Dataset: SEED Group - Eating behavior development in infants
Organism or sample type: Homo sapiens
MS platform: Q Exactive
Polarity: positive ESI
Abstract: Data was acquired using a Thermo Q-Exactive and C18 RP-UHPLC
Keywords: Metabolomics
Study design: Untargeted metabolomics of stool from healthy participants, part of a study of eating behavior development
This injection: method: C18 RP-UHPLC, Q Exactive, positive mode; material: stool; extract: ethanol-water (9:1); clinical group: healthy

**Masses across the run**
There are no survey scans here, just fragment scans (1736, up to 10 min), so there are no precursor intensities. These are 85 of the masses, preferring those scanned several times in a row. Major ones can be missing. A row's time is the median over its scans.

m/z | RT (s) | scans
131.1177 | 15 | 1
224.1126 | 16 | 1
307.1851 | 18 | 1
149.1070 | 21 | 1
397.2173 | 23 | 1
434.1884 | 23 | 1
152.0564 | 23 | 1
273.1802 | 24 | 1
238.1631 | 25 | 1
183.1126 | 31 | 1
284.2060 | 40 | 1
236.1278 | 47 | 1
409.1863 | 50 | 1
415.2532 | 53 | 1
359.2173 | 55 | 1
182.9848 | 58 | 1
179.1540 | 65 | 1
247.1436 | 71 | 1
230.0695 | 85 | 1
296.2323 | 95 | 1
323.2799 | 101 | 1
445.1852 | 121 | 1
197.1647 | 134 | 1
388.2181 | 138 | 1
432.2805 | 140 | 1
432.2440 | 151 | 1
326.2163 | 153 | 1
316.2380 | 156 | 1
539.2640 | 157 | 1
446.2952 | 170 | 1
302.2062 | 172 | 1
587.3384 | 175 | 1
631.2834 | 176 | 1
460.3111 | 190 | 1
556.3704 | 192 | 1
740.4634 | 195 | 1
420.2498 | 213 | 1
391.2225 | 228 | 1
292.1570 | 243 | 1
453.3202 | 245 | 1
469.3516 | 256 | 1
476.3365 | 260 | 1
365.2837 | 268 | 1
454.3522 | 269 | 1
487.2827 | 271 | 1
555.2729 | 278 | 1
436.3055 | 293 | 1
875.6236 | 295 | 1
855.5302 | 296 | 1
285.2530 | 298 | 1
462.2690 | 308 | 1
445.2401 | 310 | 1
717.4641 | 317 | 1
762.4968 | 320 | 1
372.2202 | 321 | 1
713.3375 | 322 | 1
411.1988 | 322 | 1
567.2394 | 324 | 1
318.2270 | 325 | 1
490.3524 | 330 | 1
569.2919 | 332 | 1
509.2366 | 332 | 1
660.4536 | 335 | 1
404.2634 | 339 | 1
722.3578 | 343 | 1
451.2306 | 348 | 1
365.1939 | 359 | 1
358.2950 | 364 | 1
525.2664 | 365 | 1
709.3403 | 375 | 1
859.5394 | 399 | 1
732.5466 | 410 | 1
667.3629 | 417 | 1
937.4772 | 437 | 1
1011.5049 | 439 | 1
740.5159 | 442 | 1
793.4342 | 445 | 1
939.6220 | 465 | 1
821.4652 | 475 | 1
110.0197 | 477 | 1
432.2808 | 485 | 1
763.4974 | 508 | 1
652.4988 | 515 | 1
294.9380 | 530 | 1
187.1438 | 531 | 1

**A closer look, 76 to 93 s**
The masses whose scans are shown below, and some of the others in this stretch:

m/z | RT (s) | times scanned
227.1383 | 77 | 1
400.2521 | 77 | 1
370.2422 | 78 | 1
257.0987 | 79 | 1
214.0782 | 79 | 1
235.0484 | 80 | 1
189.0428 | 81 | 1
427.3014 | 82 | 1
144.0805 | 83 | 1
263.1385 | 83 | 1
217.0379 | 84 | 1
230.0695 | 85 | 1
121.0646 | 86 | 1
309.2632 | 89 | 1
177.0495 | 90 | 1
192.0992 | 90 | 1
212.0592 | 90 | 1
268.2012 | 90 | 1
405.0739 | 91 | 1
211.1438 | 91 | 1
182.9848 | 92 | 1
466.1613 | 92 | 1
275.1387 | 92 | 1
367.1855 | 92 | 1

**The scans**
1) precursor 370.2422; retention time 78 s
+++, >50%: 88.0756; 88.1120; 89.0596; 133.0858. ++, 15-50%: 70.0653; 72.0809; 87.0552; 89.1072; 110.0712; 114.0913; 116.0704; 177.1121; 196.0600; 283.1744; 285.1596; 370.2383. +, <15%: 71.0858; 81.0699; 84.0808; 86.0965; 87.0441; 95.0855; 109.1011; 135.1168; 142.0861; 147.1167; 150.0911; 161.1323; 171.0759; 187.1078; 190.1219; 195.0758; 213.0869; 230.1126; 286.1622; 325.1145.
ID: Tentative composition C16H36NO8+. (p = 0.54).
Annotated peaks:
- m/z 70.0653 C4H8N+
- m/z 71.0858 C5H11+
- m/z 72.0809 C4H10N+
- m/z 81.0699 C6H9+
- m/z 84.0808 C5H10N+
- m/z 86.0965 C5H12N+
- m/z 87.0441 C4H7O2+
- m/z 88.0756 C4H10NO+
- m/z 88.1120 C5H14N+
- m/z 89.0596 C4H9O2+
- m/z 95.0855 C7H11+
- m/z 109.1011 C8H13+
- m/z 114.0913 C6H12NO+
- m/z 116.0704 C5H10NO2+
- m/z 135.1168 C10H15+
- m/z 142.0861 C7H12NO2+
- m/z 147.1167 C11H15+
- m/z 150.0911 C9H12NO+
- m/z 161.1323 C12H17+
- m/z 177.1121 C8H17O4+ (C8H19NO4 lost)
- m/z 190.1219 C12H16NO+
- m/z 283.1744 C12H27O7+ (C4H9NO lost)
Possible structures for C16H35NO8 [M+H]+ (probability):
- 0.20 OCCNCCOCCOCCOCCOCCOCCOCCO
- 0.18 NCCOCCOCCOCCOCCOCCOCCOCCO
- 0.62 something else

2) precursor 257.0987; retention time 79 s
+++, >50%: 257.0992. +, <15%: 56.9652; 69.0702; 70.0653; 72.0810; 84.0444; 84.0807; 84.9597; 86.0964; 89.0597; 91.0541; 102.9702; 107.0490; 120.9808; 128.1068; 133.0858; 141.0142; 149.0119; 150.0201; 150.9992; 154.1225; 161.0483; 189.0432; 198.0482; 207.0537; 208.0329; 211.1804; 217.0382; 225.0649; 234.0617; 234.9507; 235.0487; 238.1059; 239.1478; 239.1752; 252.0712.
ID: Small ions: 107.0490 C7H7O+, 91.0541 C7H7+, 89.0597 C4H9O2+, 69.0702 C5H9+. Possible markers: 89.0597 (polyethylene glycol unit).

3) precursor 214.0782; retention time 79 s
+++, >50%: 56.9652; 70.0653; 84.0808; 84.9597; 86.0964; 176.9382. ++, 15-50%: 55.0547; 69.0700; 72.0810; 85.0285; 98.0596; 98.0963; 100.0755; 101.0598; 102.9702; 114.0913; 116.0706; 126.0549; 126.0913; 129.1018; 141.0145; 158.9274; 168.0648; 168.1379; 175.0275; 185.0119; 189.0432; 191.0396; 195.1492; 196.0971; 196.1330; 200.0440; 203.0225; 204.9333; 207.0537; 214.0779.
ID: Small ions: 116.0706 C5H10NO2+, 85.0285 C4H5O2+.

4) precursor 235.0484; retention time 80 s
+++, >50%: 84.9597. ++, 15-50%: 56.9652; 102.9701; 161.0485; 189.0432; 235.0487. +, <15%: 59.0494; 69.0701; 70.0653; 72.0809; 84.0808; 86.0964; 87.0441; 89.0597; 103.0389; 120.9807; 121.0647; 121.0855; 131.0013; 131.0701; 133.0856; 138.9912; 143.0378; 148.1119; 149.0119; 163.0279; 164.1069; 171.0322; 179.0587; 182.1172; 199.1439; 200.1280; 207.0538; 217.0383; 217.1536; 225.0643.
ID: Likely calcium adduct ion: CaC7H15O6+. (p = 0.77)

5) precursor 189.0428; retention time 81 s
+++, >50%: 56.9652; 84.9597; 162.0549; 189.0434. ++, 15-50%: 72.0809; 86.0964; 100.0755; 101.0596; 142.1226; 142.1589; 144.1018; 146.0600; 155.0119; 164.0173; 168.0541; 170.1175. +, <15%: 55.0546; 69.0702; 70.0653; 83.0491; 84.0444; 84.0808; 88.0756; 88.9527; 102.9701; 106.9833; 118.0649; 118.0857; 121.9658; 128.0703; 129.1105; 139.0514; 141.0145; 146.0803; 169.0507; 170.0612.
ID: Small ions: 128.0703 C6H10NO2+, 101.0596 C5H9O2+, 100.0755 C5H10NO+, 88.0756 C4H10NO+, 84.0808 C5H10N+, 84.0444 C4H6NO+, 83.0491 C5H7O+, 72.0809 C4H10N+, 70.0653 C4H8N+, 69.0702 C5H9+, 55.0546 C4H7+.

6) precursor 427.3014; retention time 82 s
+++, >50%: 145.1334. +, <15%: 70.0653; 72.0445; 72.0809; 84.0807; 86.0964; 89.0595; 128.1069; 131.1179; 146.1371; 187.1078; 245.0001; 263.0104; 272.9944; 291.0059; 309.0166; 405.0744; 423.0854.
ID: Small ions: 145.1334 C7H17N2O+, 128.1069 C7H14NO+, 86.0964 C5H12N+.

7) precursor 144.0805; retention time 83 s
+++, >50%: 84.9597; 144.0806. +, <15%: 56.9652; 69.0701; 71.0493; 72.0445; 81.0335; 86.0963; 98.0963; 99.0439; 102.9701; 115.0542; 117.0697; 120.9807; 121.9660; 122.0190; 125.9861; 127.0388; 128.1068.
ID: Tentative composition C10H10N+.

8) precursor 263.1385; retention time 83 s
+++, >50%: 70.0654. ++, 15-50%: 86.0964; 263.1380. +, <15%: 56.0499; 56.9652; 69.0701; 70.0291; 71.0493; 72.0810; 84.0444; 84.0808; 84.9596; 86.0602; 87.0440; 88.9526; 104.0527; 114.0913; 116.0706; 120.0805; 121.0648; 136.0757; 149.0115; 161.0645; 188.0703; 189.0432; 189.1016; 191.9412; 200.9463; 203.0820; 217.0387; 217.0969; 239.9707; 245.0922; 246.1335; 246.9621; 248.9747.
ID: Likely formula C14H18N2O3 ([M+H]+, ion C14H19N2O3+). (p = 0.82). Class: Carboxylic acids and derivatives.
Annotated peaks:
- m/z 56.0499 C3H6N+
- m/z 70.0291 C3H4NO+ (C11H15NO2 lost)
- m/z 70.0654 C4H8N+ (C10H11NO3 lost)
- m/z 72.0810 C4H10N+ (C10H9NO3 lost)
- m/z 84.0808 C5H10N+ (C9H9NO3 lost)
- m/z 86.0964 C5H12N+ (C9H7NO3 lost)
- m/z 87.0440 C4H7O2+ (C10H12N2O lost)
- m/z 116.0706 C5H10NO2+ (C9H9NO lost)
- m/z 120.0805 C8H10N+ (C6H9NO3 lost)
- m/z 263.1380 precursor

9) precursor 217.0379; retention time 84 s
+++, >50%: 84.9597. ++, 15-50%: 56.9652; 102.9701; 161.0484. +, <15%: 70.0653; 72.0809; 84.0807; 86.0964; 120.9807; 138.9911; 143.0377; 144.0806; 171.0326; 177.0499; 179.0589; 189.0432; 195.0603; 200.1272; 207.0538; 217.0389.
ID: Likely calcium adduct ion: CaC7H13O5+. (p = 0.66)

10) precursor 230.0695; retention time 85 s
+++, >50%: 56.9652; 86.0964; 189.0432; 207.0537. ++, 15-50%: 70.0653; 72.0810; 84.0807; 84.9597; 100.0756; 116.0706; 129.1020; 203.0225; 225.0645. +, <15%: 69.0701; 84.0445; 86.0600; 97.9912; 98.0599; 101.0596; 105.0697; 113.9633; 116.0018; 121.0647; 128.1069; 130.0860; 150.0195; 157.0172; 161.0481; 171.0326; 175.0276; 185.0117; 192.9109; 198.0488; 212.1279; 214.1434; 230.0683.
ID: Small ions: 129.1020 C6H13N2O+, 121.0647 C8H9O+, 116.0706 C5H10NO2+, 101.0596 C5H9O2+, 100.0756 C5H10NO+, 98.0599 C5H8NO+, 86.0964 C5H12N+, 86.0600 C4H8NO+, 84.0807 C5H10N+, 84.0445 C4H6NO+, 72.0810 C4H10N+, 70.0653 C4H8N+, 69.0701 C5H9+. Possible markers: 86.0964 (leucine or isoleucine immonium), 84.0807 (lysine or pipecolate immonium), 70.0653 (proline immonium).

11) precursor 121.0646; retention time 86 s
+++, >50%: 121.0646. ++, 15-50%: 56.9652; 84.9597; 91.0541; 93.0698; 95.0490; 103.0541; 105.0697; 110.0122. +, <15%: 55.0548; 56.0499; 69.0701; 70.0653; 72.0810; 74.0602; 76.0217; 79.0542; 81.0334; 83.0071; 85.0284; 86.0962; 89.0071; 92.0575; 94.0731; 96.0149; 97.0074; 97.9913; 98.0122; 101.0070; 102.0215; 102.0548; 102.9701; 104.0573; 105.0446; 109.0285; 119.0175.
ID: Mass differences fit H2O to 103.0541, CO to 93.0698, CH2O to 91.0541. Small ions: 105.0697 C8H9+, 105.0446 C6H5N2+, 103.0541 C8H7+, 95.0490 C6H7O+, 93.0698 C7H9+, 91.0541 C7H7+, 81.0334 C5H5O+, 69.0701 C5H9+. Possible markers: 91.0541 (benzyl or tropylium).

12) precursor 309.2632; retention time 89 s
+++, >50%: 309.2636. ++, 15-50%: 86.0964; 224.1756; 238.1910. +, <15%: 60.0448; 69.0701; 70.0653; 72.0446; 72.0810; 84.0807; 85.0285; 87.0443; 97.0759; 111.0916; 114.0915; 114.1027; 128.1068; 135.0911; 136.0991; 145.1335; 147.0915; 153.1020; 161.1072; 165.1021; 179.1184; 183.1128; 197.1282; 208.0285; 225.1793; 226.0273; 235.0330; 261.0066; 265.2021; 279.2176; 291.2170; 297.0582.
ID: Small ions: 165.1021 C9H13N2O+, 128.1068 C7H14NO+, 114.1027 C5H12N3+, 114.0915 C6H12NO+, 111.0916 C6H11N2+, 97.0759 C5H9N2+, 86.0964 C5H12N+, 84.0807 C5H10N+, 72.0810 C4H10N+, 72.0446 C3H6NO+. Possible markers: 86.0964 (leucine or isoleucine immonium).

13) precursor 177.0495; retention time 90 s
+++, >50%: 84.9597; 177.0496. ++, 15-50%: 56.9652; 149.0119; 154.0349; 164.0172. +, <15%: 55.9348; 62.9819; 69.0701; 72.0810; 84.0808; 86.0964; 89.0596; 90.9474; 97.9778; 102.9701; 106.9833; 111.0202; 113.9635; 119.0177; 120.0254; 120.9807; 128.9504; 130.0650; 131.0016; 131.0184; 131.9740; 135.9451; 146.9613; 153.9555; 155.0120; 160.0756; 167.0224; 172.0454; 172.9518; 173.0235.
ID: Small ions: 130.0650 C9H8N+.

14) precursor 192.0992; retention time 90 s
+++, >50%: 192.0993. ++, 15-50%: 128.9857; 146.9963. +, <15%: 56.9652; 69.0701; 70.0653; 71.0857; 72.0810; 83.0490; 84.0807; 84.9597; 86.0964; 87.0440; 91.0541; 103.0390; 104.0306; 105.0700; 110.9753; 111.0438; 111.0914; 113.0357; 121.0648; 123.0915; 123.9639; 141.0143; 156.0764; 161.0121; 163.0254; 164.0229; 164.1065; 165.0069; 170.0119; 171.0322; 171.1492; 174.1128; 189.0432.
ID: Tentative composition C9H15NNaO2+. This ion alone may not settle the call.

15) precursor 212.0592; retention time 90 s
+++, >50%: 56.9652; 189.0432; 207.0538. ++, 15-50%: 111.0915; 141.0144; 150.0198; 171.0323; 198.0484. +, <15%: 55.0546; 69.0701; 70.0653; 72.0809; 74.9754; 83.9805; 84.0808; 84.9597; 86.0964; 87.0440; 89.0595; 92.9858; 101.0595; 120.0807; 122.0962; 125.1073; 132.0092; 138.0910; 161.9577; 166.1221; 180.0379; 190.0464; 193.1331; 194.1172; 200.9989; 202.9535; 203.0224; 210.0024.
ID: Small ions: 111.0915 C6H11N2+, 101.0595 C5H9O2+, 86.0964 C5H12N+, 84.0808 C5H10N+, 72.0809 C4H10N+, 70.0653 C4H8N+.

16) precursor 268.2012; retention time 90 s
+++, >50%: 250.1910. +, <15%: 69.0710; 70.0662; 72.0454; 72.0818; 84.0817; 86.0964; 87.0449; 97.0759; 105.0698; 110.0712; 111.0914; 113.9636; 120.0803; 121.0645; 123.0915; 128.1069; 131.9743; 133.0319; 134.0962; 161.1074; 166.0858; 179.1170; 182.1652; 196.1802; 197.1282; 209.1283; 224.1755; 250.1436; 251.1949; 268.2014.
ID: Tentative composition C14H26N3O2+. (p = 0.81).
Annotated peaks:
- m/z 86.0964 C5H12N+ (C9H14N2O2 lost)
- m/z 123.0915 C7H11N2+ (C7H15NO2 lost)
- m/z 128.1069 C7H14NO+ (C7H12N2O lost)
- m/z 197.1282 C10H17N2O2+ (C4H9N lost)
- m/z 250.1910 C14H24N3O+ (H2O lost)
- m/z 268.2014 precursor

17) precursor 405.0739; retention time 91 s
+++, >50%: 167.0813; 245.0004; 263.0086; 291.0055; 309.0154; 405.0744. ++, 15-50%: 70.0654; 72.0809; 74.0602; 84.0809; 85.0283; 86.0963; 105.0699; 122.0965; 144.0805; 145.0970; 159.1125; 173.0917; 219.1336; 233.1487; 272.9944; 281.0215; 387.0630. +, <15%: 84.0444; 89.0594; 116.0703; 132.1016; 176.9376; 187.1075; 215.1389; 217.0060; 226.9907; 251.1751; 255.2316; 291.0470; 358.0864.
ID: Mass differences fit H2O to 387.0630. Small ions: 173.0917 C7H13N2O3+, 167.0813 C8H11N2O2+, 159.1125 C7H15N2O2+, 145.0970 C6H13N2O2+, 144.0805 C10H10N+, 132.1016 C6H14NO2+, 122.0965 C8H12N+, 116.0703 C5H10NO2+, 105.0699 C8H9+, 89.0594 C4H9O2+, 86.0963 C5H12N+, 85.0283 C4H5O2+, 84.0809 C5H10N+, 84.0444 C4H6NO+, 74.0602 C3H8NO+, 72.0809 C4H10N+, 70.0654 C4H8N+. Possible markers: 86.0963 (leucine or isoleucine immonium), 84.0809 (lysine or pipecolate immonium), 70.0654 (proline immonium).

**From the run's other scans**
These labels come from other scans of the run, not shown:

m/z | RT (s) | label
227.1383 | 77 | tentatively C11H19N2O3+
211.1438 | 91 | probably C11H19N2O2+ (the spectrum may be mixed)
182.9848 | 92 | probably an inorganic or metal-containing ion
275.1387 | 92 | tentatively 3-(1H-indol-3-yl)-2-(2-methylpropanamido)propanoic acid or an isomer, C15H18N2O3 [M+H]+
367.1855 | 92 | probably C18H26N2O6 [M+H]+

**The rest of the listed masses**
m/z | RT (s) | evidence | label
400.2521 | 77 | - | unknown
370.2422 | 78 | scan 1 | tentatively C16H36NO8+
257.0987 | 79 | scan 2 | unknown
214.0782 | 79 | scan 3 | unknown
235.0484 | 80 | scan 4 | probably a calcium adduct ion
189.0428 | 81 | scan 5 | unknown
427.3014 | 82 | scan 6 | unknown
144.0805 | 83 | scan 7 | tentatively C10H10N+
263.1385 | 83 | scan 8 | probably C14H18N2O3 [M+H]+
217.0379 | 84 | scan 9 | probably a calcium adduct ion
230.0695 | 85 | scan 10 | unknown
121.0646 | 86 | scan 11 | unknown
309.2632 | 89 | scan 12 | unknown
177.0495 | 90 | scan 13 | unknown
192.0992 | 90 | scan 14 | tentatively C9H15NNaO2+
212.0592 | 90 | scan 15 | unknown
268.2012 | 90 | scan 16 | tentatively C14H26N3O2+
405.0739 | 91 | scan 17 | unknown
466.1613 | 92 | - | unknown